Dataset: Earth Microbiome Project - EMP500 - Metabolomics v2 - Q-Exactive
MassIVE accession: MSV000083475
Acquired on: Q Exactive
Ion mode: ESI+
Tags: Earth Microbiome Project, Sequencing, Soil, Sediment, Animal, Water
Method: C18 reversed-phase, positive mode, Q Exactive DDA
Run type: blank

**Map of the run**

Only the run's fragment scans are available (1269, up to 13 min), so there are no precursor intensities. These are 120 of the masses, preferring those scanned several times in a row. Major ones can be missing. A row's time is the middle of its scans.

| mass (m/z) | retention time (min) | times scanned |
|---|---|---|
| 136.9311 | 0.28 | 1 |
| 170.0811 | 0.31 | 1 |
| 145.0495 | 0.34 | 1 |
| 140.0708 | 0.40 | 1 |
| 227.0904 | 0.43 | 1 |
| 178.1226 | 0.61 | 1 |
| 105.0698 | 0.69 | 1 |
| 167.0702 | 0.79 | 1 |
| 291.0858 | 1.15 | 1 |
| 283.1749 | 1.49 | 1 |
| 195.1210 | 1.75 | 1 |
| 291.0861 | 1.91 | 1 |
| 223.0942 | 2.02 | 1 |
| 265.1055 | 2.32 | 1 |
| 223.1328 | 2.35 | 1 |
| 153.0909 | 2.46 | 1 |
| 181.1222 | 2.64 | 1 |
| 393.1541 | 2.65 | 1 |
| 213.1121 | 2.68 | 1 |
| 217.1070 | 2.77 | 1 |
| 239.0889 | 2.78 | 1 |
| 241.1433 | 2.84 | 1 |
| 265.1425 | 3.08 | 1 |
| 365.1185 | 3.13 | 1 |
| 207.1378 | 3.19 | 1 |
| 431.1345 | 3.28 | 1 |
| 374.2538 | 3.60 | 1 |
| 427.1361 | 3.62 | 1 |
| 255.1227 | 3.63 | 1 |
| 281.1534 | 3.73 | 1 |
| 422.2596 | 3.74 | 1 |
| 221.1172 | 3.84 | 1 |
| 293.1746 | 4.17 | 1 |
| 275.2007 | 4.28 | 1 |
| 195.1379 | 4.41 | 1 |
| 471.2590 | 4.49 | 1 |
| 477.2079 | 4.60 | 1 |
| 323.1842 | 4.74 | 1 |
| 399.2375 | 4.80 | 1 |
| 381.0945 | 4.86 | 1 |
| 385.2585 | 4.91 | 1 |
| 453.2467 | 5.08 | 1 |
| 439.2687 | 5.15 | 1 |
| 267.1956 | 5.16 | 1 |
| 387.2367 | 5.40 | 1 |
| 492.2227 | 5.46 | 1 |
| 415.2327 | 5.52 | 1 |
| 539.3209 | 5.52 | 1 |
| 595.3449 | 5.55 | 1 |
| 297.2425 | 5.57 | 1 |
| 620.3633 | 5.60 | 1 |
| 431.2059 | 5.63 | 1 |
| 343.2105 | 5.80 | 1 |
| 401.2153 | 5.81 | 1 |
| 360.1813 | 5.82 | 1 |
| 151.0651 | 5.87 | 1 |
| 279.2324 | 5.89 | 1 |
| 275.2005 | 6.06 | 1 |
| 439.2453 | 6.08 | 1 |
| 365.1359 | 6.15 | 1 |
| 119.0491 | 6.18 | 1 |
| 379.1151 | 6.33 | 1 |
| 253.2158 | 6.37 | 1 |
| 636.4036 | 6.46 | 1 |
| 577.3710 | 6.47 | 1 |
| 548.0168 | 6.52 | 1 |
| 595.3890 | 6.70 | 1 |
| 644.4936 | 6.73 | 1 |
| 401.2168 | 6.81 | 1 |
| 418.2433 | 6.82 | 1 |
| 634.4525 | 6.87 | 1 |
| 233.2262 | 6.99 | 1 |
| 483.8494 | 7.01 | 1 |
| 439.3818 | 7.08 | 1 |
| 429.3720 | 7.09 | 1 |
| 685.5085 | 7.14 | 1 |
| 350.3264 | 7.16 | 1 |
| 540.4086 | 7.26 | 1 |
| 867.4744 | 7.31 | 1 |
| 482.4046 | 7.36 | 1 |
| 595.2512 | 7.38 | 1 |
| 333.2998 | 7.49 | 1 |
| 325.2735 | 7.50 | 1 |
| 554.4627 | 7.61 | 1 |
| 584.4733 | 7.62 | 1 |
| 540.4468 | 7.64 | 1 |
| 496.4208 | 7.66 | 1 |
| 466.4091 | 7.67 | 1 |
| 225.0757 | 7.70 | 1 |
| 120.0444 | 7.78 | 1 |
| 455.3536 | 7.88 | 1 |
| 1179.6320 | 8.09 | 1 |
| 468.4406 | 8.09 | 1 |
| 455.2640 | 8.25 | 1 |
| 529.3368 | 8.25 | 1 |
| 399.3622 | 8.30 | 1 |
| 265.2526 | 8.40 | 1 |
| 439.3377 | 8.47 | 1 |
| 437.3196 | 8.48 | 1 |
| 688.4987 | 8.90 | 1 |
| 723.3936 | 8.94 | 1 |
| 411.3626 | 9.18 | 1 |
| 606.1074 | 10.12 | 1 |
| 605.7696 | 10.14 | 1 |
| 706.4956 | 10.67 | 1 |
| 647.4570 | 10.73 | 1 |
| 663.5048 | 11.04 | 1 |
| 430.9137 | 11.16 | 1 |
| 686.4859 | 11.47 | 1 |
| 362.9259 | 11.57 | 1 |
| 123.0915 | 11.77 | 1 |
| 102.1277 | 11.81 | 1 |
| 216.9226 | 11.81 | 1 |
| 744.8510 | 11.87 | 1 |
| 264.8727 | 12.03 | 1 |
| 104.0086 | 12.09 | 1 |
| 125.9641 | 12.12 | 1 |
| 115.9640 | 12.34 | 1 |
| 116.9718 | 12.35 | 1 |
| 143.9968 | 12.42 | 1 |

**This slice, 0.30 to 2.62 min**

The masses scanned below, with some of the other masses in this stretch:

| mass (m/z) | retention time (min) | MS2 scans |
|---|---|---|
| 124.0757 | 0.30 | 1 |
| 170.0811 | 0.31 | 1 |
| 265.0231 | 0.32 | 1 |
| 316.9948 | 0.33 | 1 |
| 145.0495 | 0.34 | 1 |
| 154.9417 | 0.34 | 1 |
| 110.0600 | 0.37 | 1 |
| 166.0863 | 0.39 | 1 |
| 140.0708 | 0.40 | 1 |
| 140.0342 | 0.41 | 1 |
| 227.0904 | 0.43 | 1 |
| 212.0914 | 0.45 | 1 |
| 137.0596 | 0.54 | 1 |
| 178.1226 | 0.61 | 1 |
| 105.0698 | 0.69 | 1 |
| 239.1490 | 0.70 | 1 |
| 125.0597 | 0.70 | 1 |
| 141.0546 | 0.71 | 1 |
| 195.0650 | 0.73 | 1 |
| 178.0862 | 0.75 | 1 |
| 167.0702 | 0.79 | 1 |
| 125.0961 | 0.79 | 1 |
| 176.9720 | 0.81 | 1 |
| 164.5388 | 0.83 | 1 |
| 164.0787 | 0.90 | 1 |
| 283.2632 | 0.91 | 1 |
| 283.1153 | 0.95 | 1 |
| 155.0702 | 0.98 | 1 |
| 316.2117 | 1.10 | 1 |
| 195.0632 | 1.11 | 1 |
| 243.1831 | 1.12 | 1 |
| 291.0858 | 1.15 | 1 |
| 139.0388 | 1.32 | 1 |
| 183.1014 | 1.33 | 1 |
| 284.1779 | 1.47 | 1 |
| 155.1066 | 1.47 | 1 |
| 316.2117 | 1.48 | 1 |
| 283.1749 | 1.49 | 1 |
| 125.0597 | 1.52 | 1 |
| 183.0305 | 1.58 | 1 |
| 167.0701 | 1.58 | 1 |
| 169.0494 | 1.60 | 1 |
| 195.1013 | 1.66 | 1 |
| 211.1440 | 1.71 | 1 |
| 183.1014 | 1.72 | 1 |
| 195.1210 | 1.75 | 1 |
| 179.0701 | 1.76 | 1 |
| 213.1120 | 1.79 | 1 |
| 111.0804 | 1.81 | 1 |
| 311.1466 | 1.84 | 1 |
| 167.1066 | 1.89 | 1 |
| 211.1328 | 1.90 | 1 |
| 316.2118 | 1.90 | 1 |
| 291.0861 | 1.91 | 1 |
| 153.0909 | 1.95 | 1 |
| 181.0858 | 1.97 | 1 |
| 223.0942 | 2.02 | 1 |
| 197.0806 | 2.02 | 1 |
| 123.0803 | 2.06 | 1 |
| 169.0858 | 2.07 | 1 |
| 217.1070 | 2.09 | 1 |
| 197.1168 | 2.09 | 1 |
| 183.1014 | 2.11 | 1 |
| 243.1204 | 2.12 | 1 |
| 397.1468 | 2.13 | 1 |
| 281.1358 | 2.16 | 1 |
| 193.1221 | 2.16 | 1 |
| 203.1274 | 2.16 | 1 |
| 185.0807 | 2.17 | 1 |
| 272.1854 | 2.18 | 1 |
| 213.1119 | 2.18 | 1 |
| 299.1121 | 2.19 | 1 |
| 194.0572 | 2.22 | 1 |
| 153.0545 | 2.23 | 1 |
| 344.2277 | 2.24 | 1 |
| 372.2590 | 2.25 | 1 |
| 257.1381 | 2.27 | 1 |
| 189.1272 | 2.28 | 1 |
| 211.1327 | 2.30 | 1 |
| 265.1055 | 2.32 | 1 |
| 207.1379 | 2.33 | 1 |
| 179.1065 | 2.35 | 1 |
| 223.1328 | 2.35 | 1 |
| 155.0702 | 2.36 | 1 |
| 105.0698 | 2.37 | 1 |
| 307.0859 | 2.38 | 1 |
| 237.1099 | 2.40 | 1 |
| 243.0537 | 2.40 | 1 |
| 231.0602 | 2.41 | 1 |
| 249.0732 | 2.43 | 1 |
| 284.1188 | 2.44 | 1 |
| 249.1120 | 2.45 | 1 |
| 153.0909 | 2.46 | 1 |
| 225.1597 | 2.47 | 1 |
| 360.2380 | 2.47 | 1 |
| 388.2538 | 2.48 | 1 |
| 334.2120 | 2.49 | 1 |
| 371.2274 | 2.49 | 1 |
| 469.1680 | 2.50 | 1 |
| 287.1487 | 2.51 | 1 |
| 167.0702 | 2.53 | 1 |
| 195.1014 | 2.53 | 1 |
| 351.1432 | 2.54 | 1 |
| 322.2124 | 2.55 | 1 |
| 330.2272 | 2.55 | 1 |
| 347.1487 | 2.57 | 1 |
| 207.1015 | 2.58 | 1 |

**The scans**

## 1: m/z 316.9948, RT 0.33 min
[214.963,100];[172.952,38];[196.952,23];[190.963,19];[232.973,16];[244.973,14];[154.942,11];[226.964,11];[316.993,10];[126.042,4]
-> Reads as inorganic or metal-containing ion.

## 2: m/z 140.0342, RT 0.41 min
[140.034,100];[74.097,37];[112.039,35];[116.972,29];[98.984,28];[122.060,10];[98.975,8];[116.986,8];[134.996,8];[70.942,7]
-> C6H6NO3+; most likely C6H5NO3 as [M+H]+. No structure assigned.

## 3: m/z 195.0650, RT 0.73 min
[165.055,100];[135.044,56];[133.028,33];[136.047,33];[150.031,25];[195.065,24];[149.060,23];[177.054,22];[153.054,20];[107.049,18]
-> C10H11O4+; most likely C10H10O4 as [M+H]+. No structure assigned.
Peak formulas, by exact mass: 195.065 precursor | 177.054 C10H9O3+ (loss of H2O) | 165.055 C9H9O3+ (loss of CH2O) | 153.054 C8H9O3+ (loss of C2H2O) | 150.031 C8H6O3+• | 149.060 C9H9O2+ (loss of CH2O2) | 135.044 C8H7O2+ (loss of C2H4O2) | 133.028 C8H5O2+ (loss of C2H6O2) | 107.049 C7H7O+ (loss of C3H4O3)

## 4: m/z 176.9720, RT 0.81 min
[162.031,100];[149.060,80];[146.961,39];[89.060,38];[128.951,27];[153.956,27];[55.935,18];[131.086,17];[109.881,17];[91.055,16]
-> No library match. No confident formula. Precursor loses CH2O to 146.961.

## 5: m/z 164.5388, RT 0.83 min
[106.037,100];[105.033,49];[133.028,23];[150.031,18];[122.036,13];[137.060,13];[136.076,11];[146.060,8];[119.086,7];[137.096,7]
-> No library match. No confident formula.

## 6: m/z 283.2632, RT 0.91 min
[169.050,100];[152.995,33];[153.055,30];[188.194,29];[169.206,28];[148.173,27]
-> Tentative composition C18H35O2+.

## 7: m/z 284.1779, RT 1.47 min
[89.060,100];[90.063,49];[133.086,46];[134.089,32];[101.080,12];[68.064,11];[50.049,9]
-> Tentatively Hexaethylene glycol, OCCOCCOCCOCCOCCOCCO (C12H26O7, [M+H]+). What was isolated is the M+1 isotope of that ion.

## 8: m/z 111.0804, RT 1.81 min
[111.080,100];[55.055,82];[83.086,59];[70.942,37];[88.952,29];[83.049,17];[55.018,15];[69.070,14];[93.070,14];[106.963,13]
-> Ion formula C7H11O+; adduct and structure open.
Peak formulas, by exact mass: 111.080 precursor | 93.070 C7H9+ (loss of H2O) | 83.086 C6H11+ (loss of CO) | 83.049 C5H7O+ (loss of C2H4) | 69.070 C5H9+ (loss of C2H2O) | 55.055 C4H7+ (loss of C3H4O) | 55.018 C3H3O+ (loss of C4H8)

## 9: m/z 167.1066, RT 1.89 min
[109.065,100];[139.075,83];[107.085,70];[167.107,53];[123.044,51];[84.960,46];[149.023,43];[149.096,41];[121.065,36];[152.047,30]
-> Ion formula C10H15O2+; adduct and structure open.
Peak formulas, by exact mass: 167.107 precursor | 149.096 C10H13O+ (loss of H2O) | 139.075 C8H11O2+ (loss of C2H4) | 123.044 C7H7O2+ (loss of C3H8) | 121.065 C8H9O+ (loss of C2H6O) | 109.065 C7H9O+ (loss of C3H6O) | 107.085 C8H11+ (loss of C2H4O2)

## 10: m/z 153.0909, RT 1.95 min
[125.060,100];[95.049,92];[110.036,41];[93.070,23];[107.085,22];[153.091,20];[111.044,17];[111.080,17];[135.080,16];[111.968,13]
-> Ion formula C9H13O2+; adduct and structure open.
Peak formulas, by exact mass: 153.091 precursor | 135.080 C9H11O+ (loss of H2O) | 125.060 C7H9O2+ (loss of C2H4) | 111.080 C7H11O+ (loss of C2H2O) | 111.044 C6H7O2+ (loss of C3H6) | 110.036 C6H6O2+• | 107.085 C8H11+ (loss of CH2O2) | 95.049 C6H7O+ (loss of C3H6O) | 93.070 C7H9+ (loss of C2H4O2)

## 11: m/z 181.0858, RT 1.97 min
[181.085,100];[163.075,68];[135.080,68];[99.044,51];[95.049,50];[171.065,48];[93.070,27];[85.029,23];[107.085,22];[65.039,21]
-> Ion formula C10H13O3+; adduct and structure open.
Peak formulas, by exact mass: 181.085 precursor | 163.075 C10H11O2+ (loss of H2O) | 135.080 C9H11O+ (loss of CH2O2) | 107.085 C8H11+ (loss of C2H2O3) | 99.044 C5H7O2+ (loss of C5H6O) | 95.049 C6H7O+ (loss of C4H6O2) | 93.070 C7H9+ (loss of C3H4O3) | 85.029 C4H5O2+ (loss of C6H8O) | 65.039 C5H5+

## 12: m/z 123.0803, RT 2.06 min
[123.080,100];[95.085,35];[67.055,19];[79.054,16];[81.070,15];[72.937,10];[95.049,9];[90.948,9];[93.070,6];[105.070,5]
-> Ion formula C8H11O+; adduct and structure open.
Peak formulas, by exact mass: 123.080 precursor | 105.070 C8H9+ (loss of H2O) | 95.085 C7H11+ (loss of CO) | 95.049 C6H7O+ (loss of C2H4) | 93.070 C7H9+ (loss of CH2O) | 81.070 C6H9+ (loss of C2H2O) | 79.054 C6H7+ (loss of C2H4O) | 67.055 C5H7+ (loss of C3H4O)

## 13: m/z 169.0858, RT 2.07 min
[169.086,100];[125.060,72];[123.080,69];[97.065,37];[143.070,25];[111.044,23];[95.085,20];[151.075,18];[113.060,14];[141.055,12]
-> Ion formula C9H13O3+; adduct and structure open.
Peak formulas, by exact mass: 169.086 precursor | 151.075 C9H11O2+ (loss of H2O) | 143.070 C7H11O3+ (loss of C2H2) | 141.055 C7H9O3+ (loss of C2H4) | 125.060 C7H9O2+ (loss of C2H4O) | 123.080 C8H11O+ (loss of CH2O2) | 113.060 C6H9O2+ (loss of C3H4O) | 111.044 C6H7O2+ (loss of C3H6O) | 97.065 C6H9O+ (loss of C3H4O2) | 95.085 C7H11+ (loss of C2H2O3)

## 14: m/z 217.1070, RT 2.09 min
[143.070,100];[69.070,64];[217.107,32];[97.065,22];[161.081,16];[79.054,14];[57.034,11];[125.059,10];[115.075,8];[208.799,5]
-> Tentative composition C10H17O5+.
Peak formulas, by exact mass: 217.107 precursor | 161.081 C7H13O4+ (loss of C3H4O) | 143.070 C7H11O3+ (loss of C3H6O2) | 125.059 C7H9O2+ (loss of C3H8O3) | 115.075 C6H11O2+ | 97.065 C6H9O+ | 79.054 C6H7+ | 69.070 C5H9+ | 57.034 C3H5O+

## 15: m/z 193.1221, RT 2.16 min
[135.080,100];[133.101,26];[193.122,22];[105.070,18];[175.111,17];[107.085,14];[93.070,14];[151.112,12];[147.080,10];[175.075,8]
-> Ion formula C12H17O2+; adduct and structure open.
Peak formulas, by exact mass: 193.122 precursor | 175.111 C12H15O+ (loss of H2O) | 151.112 C10H15O+ (loss of C2H2O) | 147.080 C10H11O+ (loss of C2H6O) | 135.080 C9H11O+ (loss of C3H6O) | 133.101 C10H13+ (loss of C2H4O2) | 107.085 C8H11+ (loss of C4H6O2) | 105.070 C8H9+ (loss of C4H8O2) | 93.070 C7H9+

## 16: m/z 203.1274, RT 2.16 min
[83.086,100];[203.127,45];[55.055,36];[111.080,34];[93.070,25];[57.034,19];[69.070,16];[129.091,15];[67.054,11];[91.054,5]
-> Ion formula C10H19O4+; adduct and structure open.
Peak formulas, by exact mass: 203.127 precursor | 129.091 C7H13O2+ (loss of C3H6O2) | 111.080 C7H11O+ (loss of C3H8O3) | 93.070 C7H9+ | 91.054 C7H7+ | 83.086 C6H11+ | 69.070 C5H9+ | 67.054 C5H7+ | 57.034 C3H5O+ | 55.055 C4H7+
Chance of each structure: O=C(CCCCCCO)OCC(O)CO as [M+H-H2O]+ (in silico) (11%) | 2,3-dihydroxypropyl hept-4-enoate, CCC=CCCC(=O)OCC(O)CO as [M+H]+ (4%) | other (85%)

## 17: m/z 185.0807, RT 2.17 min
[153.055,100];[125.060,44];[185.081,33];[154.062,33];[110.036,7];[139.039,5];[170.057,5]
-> Level 2: 3,4,5-Trimethoxyphenol | C9H12O4 | [M+H]+ | O(C)c1cc(O)cc(OC)c1OC.
Peak formulas, by exact mass: 185.081 precursor | 154.062 C8H10O3+• | 153.055 C8H9O3+ (loss of CH4O) | 139.039 C7H7O3+ (loss of C2H6O) | 125.060 C7H9O2+ (loss of C2H4O2)

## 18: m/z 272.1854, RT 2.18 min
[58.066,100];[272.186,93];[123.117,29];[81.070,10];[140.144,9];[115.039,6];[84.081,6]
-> Ion formula C14H26NO4+; adduct and structure open. Likely class: Fatty Acyls.
Peak formulas, by exact mass: 272.186 precursor | 140.144 C9H18N+ | 123.117 C9H15+ | 115.039 C5H7O3+ | 84.081 C5H10N+ | 81.070 C6H9+ | 58.066 C3H8N+

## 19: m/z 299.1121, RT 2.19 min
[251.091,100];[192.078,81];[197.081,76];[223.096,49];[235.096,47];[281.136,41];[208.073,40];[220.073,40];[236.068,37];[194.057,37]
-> Ion formula C14H19O7+; adduct and structure open.
Peak formulas, by exact mass: 251.091 C13H15O5+ (loss of CH4O2) | 236.068 C12H12O5+• | 235.096 C13H15O4+ (loss of CH2O2 + H2O) | 223.096 C12H15O4+ (loss of C2H4O3) | 220.073 C12H12O4+• | 208.073 C11H12O4+• | 197.081 C10H13O4+ | 194.057 C10H10O4+• | 192.078 C11H12O3+•

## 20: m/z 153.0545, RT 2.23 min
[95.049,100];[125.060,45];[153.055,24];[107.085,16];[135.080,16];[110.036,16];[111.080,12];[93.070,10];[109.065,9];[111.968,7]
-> Ion formula C8H9O3+; adduct and structure open. May be an in-source fragment.
Peak formulas, by exact mass: 153.055 precursor | 125.060 C7H9O2+ (loss of CO) | 110.036 C6H6O2+• | 109.065 C7H9O+ (loss of CO2) | 95.049 C6H7O+ (loss of C2H2O2)

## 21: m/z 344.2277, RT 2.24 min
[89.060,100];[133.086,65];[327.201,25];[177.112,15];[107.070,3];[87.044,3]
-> C14H30O8, seen as [M+NH4]+; assigned to heptaethylene glycol, OCCOCCOCCOCCOCCOCCOCCO. Likely class: Organooxygen compounds.
Peak formulas, by exact mass: 327.201 C14H31O8+ (loss of NH3) | 177.112 C8H17O4+ (*CCOCCOCCOCCO) | 133.086 C6H13O3+ (*CCOCCOCCO) | 89.060 C4H9O2+ (*CCOCCO)
Chance of each structure for C14H30O8 [M+NH4]+: heptaethylene glycol, OCCOCCOCCOCCOCCOCCOCCO (96%) | other (4%)

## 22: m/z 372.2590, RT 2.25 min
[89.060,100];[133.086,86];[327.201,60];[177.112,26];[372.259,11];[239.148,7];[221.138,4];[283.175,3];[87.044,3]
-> C16H38NO8+; most likely C16H34O8 as [M+NH4]+. No structure assigned. Likely class: Organooxygen compounds.
Peak formulas, by exact mass: 372.259 precursor | 327.201 C14H31O8+ (loss of C2H7N) | 239.148 C10H23O6+ | 177.112 C8H17O4+ | 133.086 C6H13O3+ | 89.060 C4H9O2+
Chance of each structure for C16H34O8 [M+NH4]+: CCOCCOCCOCCOCCOCCOCCOCCO (20%) | other (80%)

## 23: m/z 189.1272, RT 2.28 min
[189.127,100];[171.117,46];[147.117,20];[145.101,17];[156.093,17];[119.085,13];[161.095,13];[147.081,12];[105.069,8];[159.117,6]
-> Ion formula C13H17O+; adduct and structure open.
Peak formulas, by exact mass: 189.127 precursor | 171.117 C13H15+ (loss of H2O) | 161.095 C11H13O+ (loss of C2H4) | 159.117 C12H15+ (loss of CH2O) | 156.093 C12H12+• | 147.117 C11H15+ (loss of C2H2O) | 147.081 C10H11O+ (loss of C3H6) | 145.101 C11H13+ (loss of C2H4O) | 119.085 C9H11+ (loss of C4H6O) | 105.069 C8H9+ (loss of C5H8O)

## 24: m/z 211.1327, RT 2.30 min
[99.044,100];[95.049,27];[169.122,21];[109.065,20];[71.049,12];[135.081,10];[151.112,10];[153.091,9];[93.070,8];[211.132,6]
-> Ion formula C12H19O3+; adduct and structure open.
Peak formulas, by exact mass: 211.132 precursor | 169.122 C10H17O2+ (loss of C2H2O) | 153.091 C9H13O2+ (loss of C3H6O) | 151.112 C10H15O+ (loss of C2H4O2) | 135.081 C9H11O+ (loss of C3H8O2) | 109.065 C7H9O+ | 99.044 C5H7O2+ | 95.049 C6H7O+ | 93.070 C7H9+ | 71.049 C4H7O+

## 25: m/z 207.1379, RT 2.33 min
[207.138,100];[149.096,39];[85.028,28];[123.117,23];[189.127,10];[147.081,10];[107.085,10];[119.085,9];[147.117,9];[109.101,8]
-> Ion formula C13H19O2+; adduct and structure open.
Peak formulas, by exact mass: 207.138 precursor | 189.127 C13H17O+ (loss of H2O) | 149.096 C10H13O+ (loss of C3H6O) | 147.117 C11H15+ (loss of C2H4O2) | 147.081 C10H11O+ (loss of C3H8O) | 123.117 C9H15+ (loss of C4H4O2) | 119.085 C9H11+ (loss of C4H8O2) | 109.101 C8H13+ (loss of C5H6O2) | 107.085 C8H11+ | 85.028 C4H5O2+

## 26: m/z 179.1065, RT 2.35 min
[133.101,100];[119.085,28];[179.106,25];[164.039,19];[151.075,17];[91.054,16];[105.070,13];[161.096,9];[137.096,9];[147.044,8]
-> C11H15O2+; most likely C11H14O2 as [M+H]+. No structure assigned.
Peak formulas, by exact mass: 179.106 precursor | 161.096 C11H13O+ (loss of H2O) | 151.075 C9H11O2+ (loss of C2H4) | 137.096 C9H13O+ (loss of C2H2O) | 133.101 C10H13+ (loss of CH2O2) | 119.085 C9H11+ (loss of C2H4O2) | 105.070 C8H9+ (loss of C3H6O2) | 91.054 C7H7+ (loss of C4H8O2)
Chance of each structure: Loliolide, CC1(C)CC(O)CC2(C)OC(=O)C=C12 as [M+H-H2O]+ (19%) | 4a,7-dimethyl-6,8a-dihydro-5H-chromen-2-one, CC1=CC2OC(=O)C=CC2(C)CC1 as [M+H]+ (4%) | other (77%)

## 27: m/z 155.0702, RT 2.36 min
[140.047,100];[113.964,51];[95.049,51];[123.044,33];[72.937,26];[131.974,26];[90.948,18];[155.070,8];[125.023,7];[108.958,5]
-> C8H11O3+; most likely C8H10O3 as [M+H]+. No structure assigned. Likely class: Phenols.
Peak formulas, by exact mass: 155.070 precursor | 140.047 C7H8O3+• | 125.023 C6H5O3+ (loss of C2H6) | 123.044 C7H7O2+ (loss of CH4O) | 95.049 C6H7O+ (loss of C2H4O2)
Chance of each structure for C8H10O3 [M+H]+: Syringol, COc1cccc(OC)c1O (42%) | 2,5-Dimethoxyphenol, COc1ccc(OC)c(O)c1 (6%) | 2,4-Dimethoxyphenol, COc1ccc(O)c(OC)c1 (4%) | other (48%)

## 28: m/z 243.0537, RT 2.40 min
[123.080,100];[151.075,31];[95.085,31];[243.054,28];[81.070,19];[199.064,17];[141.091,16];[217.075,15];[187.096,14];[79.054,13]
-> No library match. No confident formula. Precursor loses CO2 to 199.064. Small ions: 151.075 C9H11O2+, 123.080 C8H11O+, 95.085 C7H11+, 81.070 C6H9+, 79.054 C6H7+.

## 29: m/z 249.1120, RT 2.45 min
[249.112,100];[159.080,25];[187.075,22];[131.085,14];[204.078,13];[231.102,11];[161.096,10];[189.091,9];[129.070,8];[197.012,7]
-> Ion formula C14H17O4+; adduct and structure open.
Peak formulas, by exact mass: 249.112 precursor | 231.102 C14H15O3+ (loss of H2O) | 204.078 C12H12O3+• | 189.091 C12H13O2+ (loss of C2H4O2) | 187.075 C12H11O2+ (loss of C2H6O2) | 161.096 C11H13O+ (loss of C3H4O3) | 159.080 C11H11O+ (loss of C3H6O3) | 131.085 C10H11+ | 129.070 C10H9+

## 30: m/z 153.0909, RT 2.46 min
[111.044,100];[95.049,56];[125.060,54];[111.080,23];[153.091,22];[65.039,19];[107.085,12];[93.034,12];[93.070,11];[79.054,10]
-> Ion formula C9H13O2+; adduct and structure open.
Peak formulas, by exact mass: 153.091 precursor | 125.060 C7H9O2+ (loss of C2H4) | 111.080 C7H11O+ (loss of C2H2O) | 111.044 C6H7O2+ (loss of C3H6) | 107.085 C8H11+ (loss of CH2O2) | 95.049 C6H7O+ (loss of C3H6O) | 93.070 C7H9+ (loss of C2H4O2) | 93.034 C6H5O+ (loss of C3H8O) | 79.054 C6H7+ (loss of C3H6O2) | 65.039 C5H5+ (loss of C4H8O2)

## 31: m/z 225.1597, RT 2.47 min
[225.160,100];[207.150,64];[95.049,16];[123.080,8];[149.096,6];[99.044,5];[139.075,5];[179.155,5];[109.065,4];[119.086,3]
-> C12H21N2O2+; most likely C12H20N2O2 as [M+H]+. No structure assigned.
Peak formulas, by exact mass: 225.160 precursor | 207.150 C12H19N2O+ (loss of H2O) | 179.155 C11H19N2+ (loss of CH2O2) | 149.096 C10H13O+ (loss of C2H8N2O) | 139.075 C8H11O2+ (loss of C4H10N2) | 123.080 C8H11O+ | 119.086 C9H11+ | 109.065 C7H9O+ | 99.044 C5H7O2+ | 95.049 C6H7O+

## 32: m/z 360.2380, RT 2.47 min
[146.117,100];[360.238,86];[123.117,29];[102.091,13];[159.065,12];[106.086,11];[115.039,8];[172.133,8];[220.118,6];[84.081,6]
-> Ion formula C18H34NO6+; adduct and structure open.
Peak formulas, by exact mass: 360.238 precursor | 220.118 C9H18NO5+ | 172.133 C9H18NO2+ | 159.065 C7H11O4+ | 146.117 C7H16NO2+ | 123.117 C9H15+ | 115.039 C5H7O3+ | 106.086 C4H12NO2+ | 102.091 C5H12NO+ | 84.081 C5H10N+

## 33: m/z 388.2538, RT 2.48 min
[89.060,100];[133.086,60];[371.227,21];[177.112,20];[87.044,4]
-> C16H34O9, seen as [M+NH4]+; assigned to Octaethylene glycol, OCCOCCOCCOCCOCCOCCOCCOCCO. Likely class: Organooxygen compounds.
Peak formulas, by exact mass: 371.227 C16H35O9+ (loss of NH3) | 177.112 C8H17O4+ (*CCOCCOCCOCCO) | 133.086 C6H13O3+ (*CCOCCOCCO) | 89.060 C4H9O2+ (*CCOCCO)
Chance of each structure for C16H34O9 [M+NH4]+: Octaethylene glycol, OCCOCCOCCOCCOCCOCCOCCOCCO (91%) | other (9%)

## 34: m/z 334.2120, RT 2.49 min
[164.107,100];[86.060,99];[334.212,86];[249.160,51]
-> C18H28N3O3+; most likely C18H27N3O3 as [M+H]+. No structure assigned.
Peak formulas, by exact mass: 334.212 precursor | 249.160 C14H21N2O2+ (loss of C4H7NO) | 164.107 C10H14NO+ | 86.060 C4H8NO+

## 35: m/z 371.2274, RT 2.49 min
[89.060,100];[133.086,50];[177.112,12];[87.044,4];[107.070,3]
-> Appears at about the same time as scan 33, and the two masses fit one molecule, C16H34O9, as [M+NH4]+ there and [M+H]+ here. That would make the ion C16H35O9+.
Peak formulas, by exact mass: 177.112 C8H17O4+ | 133.086 C6H13O3+ | 89.060 C4H9O2+

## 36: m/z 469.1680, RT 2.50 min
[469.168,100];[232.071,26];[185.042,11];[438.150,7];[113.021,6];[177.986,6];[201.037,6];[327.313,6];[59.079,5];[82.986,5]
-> [M+Na]+ of C20H30O11; a weak lead is COc1cc(C=CCO)cc(OC)c1OC(CO)COC1OC(CO)C(O)C(O)C1O or something close to it. A better scan would help confirm this.
Peak formulas, by exact mass: 469.168 precursor | 438.150 C19H27NaO10+• | 232.071 C11H13NaO4+• | 201.037 C6H10NaO6+ | 185.042 C6H10NaO5+ | 113.021 C3H6NaO3+

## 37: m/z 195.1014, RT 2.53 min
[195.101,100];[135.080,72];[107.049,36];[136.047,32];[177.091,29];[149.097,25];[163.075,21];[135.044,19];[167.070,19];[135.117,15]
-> Ion formula C11H15O3+; adduct and structure open.
Peak formulas, by exact mass: 195.101 precursor | 177.091 C11H13O2+ (loss of H2O) | 167.070 C9H11O3+ (loss of C2H4) | 163.075 C10H11O2+ (loss of CH4O) | 149.097 C10H13O+ (loss of CH2O2) | 135.080 C9H11O+ (loss of C2H4O2) | 135.044 C8H7O2+ (loss of C3H8O) | 107.049 C7H7O+ (loss of C4H8O2)
Chance of each structure for C11H14O3 [M+H]+: 2,6-Dimethoxy-4-(1-propenyl)phenol, CC=Cc1cc(OC)c(O)c(OC)c1 (15%) | other (85%)

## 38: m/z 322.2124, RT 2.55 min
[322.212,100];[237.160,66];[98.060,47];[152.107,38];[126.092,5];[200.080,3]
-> C17H28N3O3+; most likely C17H27N3O3 as [M+H]+. No structure assigned.
Peak formulas, by exact mass: 322.212 precursor | 237.160 C13H21N2O2+ (loss of C4H7NO) | 152.107 C9H14NO+ | 126.092 C7H12NO+ | 98.060 C5H8NO+

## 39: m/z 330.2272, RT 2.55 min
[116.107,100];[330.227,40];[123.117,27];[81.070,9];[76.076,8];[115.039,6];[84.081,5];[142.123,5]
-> C17H32NO5+; most likely C17H31NO5 as [M+H]+. No structure assigned. Likely class: Fatty Acyls.
Peak formulas, by exact mass: 330.227 precursor | 142.123 C8H16NO+ | 123.117 C9H15+ | 116.107 C6H14NO+ | 115.039 C5H7O3+ | 84.081 C5H10N+ | 81.070 C6H9+ | 76.076 C3H10NO+
Chance of each structure for C17H31NO5 [M+H]+: COCCN1C(C)(C)CC(OC(=O)CCCC(=O)O)CC1(C)C (in silico) (9%) | COCCN1C(C)(C)CC(OC(=O)CCC(=O)OC)CC1(C)C (in silico) (6%) | other (85%)

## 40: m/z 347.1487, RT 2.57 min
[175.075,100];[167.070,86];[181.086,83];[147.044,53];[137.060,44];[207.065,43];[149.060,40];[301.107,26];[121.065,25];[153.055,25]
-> Ion formula C19H23O6+; adduct and structure open.
Peak formulas, by exact mass: 301.107 C17H17O5+ (loss of C2H6O) | 207.065 C11H11O4+ | 181.086 C10H13O3+ | 175.075 C11H11O2+ | 167.070 C9H11O3+ | 153.055 C8H9O3+ | 149.060 C9H9O2+ | 147.044 C9H7O2+ | 137.060 C8H9O2+ | 121.065 C8H9O+

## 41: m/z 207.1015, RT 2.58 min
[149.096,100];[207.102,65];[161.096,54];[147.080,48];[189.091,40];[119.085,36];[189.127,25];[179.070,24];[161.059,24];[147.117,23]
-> Ion formula C12H15O3+; adduct and structure open.
Peak formulas, by exact mass: 207.102 precursor | 189.091 C12H13O2+ (loss of H2O) | 179.070 C10H11O3+ (loss of C2H4) | 161.096 C11H13O+ (loss of CH2O2) | 161.059 C10H9O2+ (loss of C2H6O) | 149.096 C10H13O+ (loss of C2H2O2) | 147.080 C10H11O+ (loss of C2H4O2) | 119.085 C9H11+ (loss of C3H4O3)

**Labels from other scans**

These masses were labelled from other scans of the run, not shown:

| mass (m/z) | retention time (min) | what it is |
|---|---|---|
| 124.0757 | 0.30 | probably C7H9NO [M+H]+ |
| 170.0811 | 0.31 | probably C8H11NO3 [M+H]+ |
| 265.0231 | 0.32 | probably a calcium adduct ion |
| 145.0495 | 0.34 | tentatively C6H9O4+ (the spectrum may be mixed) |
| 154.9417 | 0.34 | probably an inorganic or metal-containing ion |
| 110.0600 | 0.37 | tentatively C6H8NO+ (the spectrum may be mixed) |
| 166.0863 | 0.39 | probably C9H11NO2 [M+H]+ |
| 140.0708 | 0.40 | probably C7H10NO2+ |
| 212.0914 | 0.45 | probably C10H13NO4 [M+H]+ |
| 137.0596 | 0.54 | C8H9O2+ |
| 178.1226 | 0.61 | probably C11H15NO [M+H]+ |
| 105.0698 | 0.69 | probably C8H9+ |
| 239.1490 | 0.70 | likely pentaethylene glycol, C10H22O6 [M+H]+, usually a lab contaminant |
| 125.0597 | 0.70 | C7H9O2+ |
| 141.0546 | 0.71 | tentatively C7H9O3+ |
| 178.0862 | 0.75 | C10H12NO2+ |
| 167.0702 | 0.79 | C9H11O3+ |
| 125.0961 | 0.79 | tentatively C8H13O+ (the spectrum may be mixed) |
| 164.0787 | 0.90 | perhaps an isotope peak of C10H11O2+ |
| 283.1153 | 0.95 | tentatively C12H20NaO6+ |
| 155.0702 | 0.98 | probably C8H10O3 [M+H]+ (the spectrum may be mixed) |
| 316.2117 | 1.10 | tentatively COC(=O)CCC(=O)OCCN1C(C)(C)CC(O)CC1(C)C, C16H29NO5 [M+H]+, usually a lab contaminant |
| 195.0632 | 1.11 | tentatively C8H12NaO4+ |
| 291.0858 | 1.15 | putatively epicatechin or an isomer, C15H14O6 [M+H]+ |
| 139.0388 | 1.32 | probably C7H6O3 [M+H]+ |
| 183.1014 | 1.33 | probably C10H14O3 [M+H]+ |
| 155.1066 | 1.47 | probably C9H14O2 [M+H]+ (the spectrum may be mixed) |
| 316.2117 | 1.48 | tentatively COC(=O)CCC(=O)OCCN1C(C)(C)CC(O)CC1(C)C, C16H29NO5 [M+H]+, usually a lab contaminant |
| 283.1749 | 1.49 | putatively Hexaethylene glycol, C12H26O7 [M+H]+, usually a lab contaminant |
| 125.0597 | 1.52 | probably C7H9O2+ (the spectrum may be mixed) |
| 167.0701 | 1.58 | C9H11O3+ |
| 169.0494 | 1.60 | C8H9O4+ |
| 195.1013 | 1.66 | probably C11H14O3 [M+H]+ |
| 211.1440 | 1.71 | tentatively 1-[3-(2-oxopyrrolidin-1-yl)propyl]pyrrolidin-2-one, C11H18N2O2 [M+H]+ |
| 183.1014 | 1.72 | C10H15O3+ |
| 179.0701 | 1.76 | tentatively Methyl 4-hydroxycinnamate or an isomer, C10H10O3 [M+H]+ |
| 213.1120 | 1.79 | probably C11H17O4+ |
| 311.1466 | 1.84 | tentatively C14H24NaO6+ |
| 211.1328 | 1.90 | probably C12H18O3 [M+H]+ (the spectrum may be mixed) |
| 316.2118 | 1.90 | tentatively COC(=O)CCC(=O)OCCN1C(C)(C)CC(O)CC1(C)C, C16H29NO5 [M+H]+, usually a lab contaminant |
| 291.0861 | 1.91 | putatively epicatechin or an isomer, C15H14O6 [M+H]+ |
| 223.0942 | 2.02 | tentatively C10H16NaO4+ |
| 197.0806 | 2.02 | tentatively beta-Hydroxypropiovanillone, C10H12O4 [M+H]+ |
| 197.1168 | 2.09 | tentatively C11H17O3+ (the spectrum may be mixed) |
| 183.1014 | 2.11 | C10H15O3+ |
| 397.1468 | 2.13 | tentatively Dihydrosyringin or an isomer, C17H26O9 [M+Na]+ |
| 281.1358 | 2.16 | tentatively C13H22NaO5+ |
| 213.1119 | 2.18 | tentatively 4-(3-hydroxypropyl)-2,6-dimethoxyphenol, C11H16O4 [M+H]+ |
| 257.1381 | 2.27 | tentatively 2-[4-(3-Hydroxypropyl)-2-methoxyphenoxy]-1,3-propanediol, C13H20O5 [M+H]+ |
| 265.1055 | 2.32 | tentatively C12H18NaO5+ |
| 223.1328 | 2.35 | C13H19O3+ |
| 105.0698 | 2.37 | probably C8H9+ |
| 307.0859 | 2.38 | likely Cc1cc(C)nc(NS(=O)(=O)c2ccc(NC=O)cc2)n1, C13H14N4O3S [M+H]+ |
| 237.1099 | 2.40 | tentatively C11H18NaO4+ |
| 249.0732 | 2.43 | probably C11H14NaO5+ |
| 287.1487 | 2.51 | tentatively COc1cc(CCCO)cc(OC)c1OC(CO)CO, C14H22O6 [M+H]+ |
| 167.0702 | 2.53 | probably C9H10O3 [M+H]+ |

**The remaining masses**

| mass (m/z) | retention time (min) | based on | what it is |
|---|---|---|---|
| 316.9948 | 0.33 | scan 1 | probably an inorganic or metal-containing ion |
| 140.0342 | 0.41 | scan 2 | probably C6H5NO3 [M+H]+ |
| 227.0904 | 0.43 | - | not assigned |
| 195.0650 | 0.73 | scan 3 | probably C10H10O4 [M+H]+ |
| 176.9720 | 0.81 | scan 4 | not assigned |
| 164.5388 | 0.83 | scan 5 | not assigned |
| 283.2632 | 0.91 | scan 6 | tentatively C18H35O2+ |
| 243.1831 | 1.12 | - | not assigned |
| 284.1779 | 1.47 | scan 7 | perhaps an isotope peak of C12H27O7+ |
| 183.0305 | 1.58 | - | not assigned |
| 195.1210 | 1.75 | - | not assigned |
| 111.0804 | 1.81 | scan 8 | C7H11O+ |
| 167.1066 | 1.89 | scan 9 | C10H15O2+ |
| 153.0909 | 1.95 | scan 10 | C9H13O2+ |
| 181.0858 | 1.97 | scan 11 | C10H13O3+ |
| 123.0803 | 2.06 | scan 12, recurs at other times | C8H11O+ (perhaps background, or a peak's tail) |
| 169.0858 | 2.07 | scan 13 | C9H13O3+ |
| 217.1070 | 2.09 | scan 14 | tentatively C10H17O5+ |
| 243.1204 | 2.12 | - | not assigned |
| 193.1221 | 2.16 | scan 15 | C12H17O2+ |
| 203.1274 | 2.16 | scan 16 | C10H19O4+ |
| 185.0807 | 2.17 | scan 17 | putatively 3,4,5-Trimethoxyphenol, C9H12O4 [M+H]+ |
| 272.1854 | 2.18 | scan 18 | C14H26NO4+ |
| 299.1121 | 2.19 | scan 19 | C14H19O7+ |
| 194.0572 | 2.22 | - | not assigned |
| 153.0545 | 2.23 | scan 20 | C8H9O3+ |
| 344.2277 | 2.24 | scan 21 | heptaethylene glycol, C14H30O8 [M+NH4]+, usually a lab contaminant |
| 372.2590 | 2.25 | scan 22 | probably C16H34O8 [M+NH4]+ |
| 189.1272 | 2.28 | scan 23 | C13H17O+ |
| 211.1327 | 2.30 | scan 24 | C12H19O3+ |
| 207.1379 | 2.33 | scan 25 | C13H19O2+ |
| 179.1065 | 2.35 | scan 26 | probably C11H14O2 [M+H]+ |
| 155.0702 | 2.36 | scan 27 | probably C8H10O3 [M+H]+ |
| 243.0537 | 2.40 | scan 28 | not assigned |
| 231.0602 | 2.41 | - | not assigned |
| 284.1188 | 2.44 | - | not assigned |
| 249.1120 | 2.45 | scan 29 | C14H17O4+ |
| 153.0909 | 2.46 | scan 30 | C9H13O2+ |
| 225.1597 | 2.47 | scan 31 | probably C12H20N2O2 [M+H]+ |
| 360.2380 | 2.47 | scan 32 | C18H34NO6+ |
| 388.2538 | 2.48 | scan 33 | Octaethylene glycol, C16H34O9 [M+NH4]+, usually a lab contaminant |
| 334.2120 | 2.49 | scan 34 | probably C18H27N3O3 [M+H]+ |
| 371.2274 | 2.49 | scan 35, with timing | probably [M+H]+ of the molecule that gives 388.2538 (Octaethylene glycol), usually a lab contaminant |
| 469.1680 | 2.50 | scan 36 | tentatively COc1cc(C=CCO)cc(OC)c1OC(CO)COC1OC(CO)C(O)C(O)C1O or an isomer, C20H30O11 [M+Na]+ |
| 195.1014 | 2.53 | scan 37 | C11H15O3+ |
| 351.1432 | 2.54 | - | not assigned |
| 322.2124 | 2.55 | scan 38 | probably C17H27N3O3 [M+H]+ |
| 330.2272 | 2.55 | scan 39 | probably C17H31NO5 [M+H]+ |
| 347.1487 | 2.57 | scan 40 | C19H23O6+ |
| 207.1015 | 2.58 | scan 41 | C12H15O3+ |

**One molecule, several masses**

- At 2.48 min, 2 masses probably come from one molecule, Octaethylene glycol (C16H34O9), usually a lab contaminant: 388.2538 [M+NH4]+ and 371.2274 [M+H]+.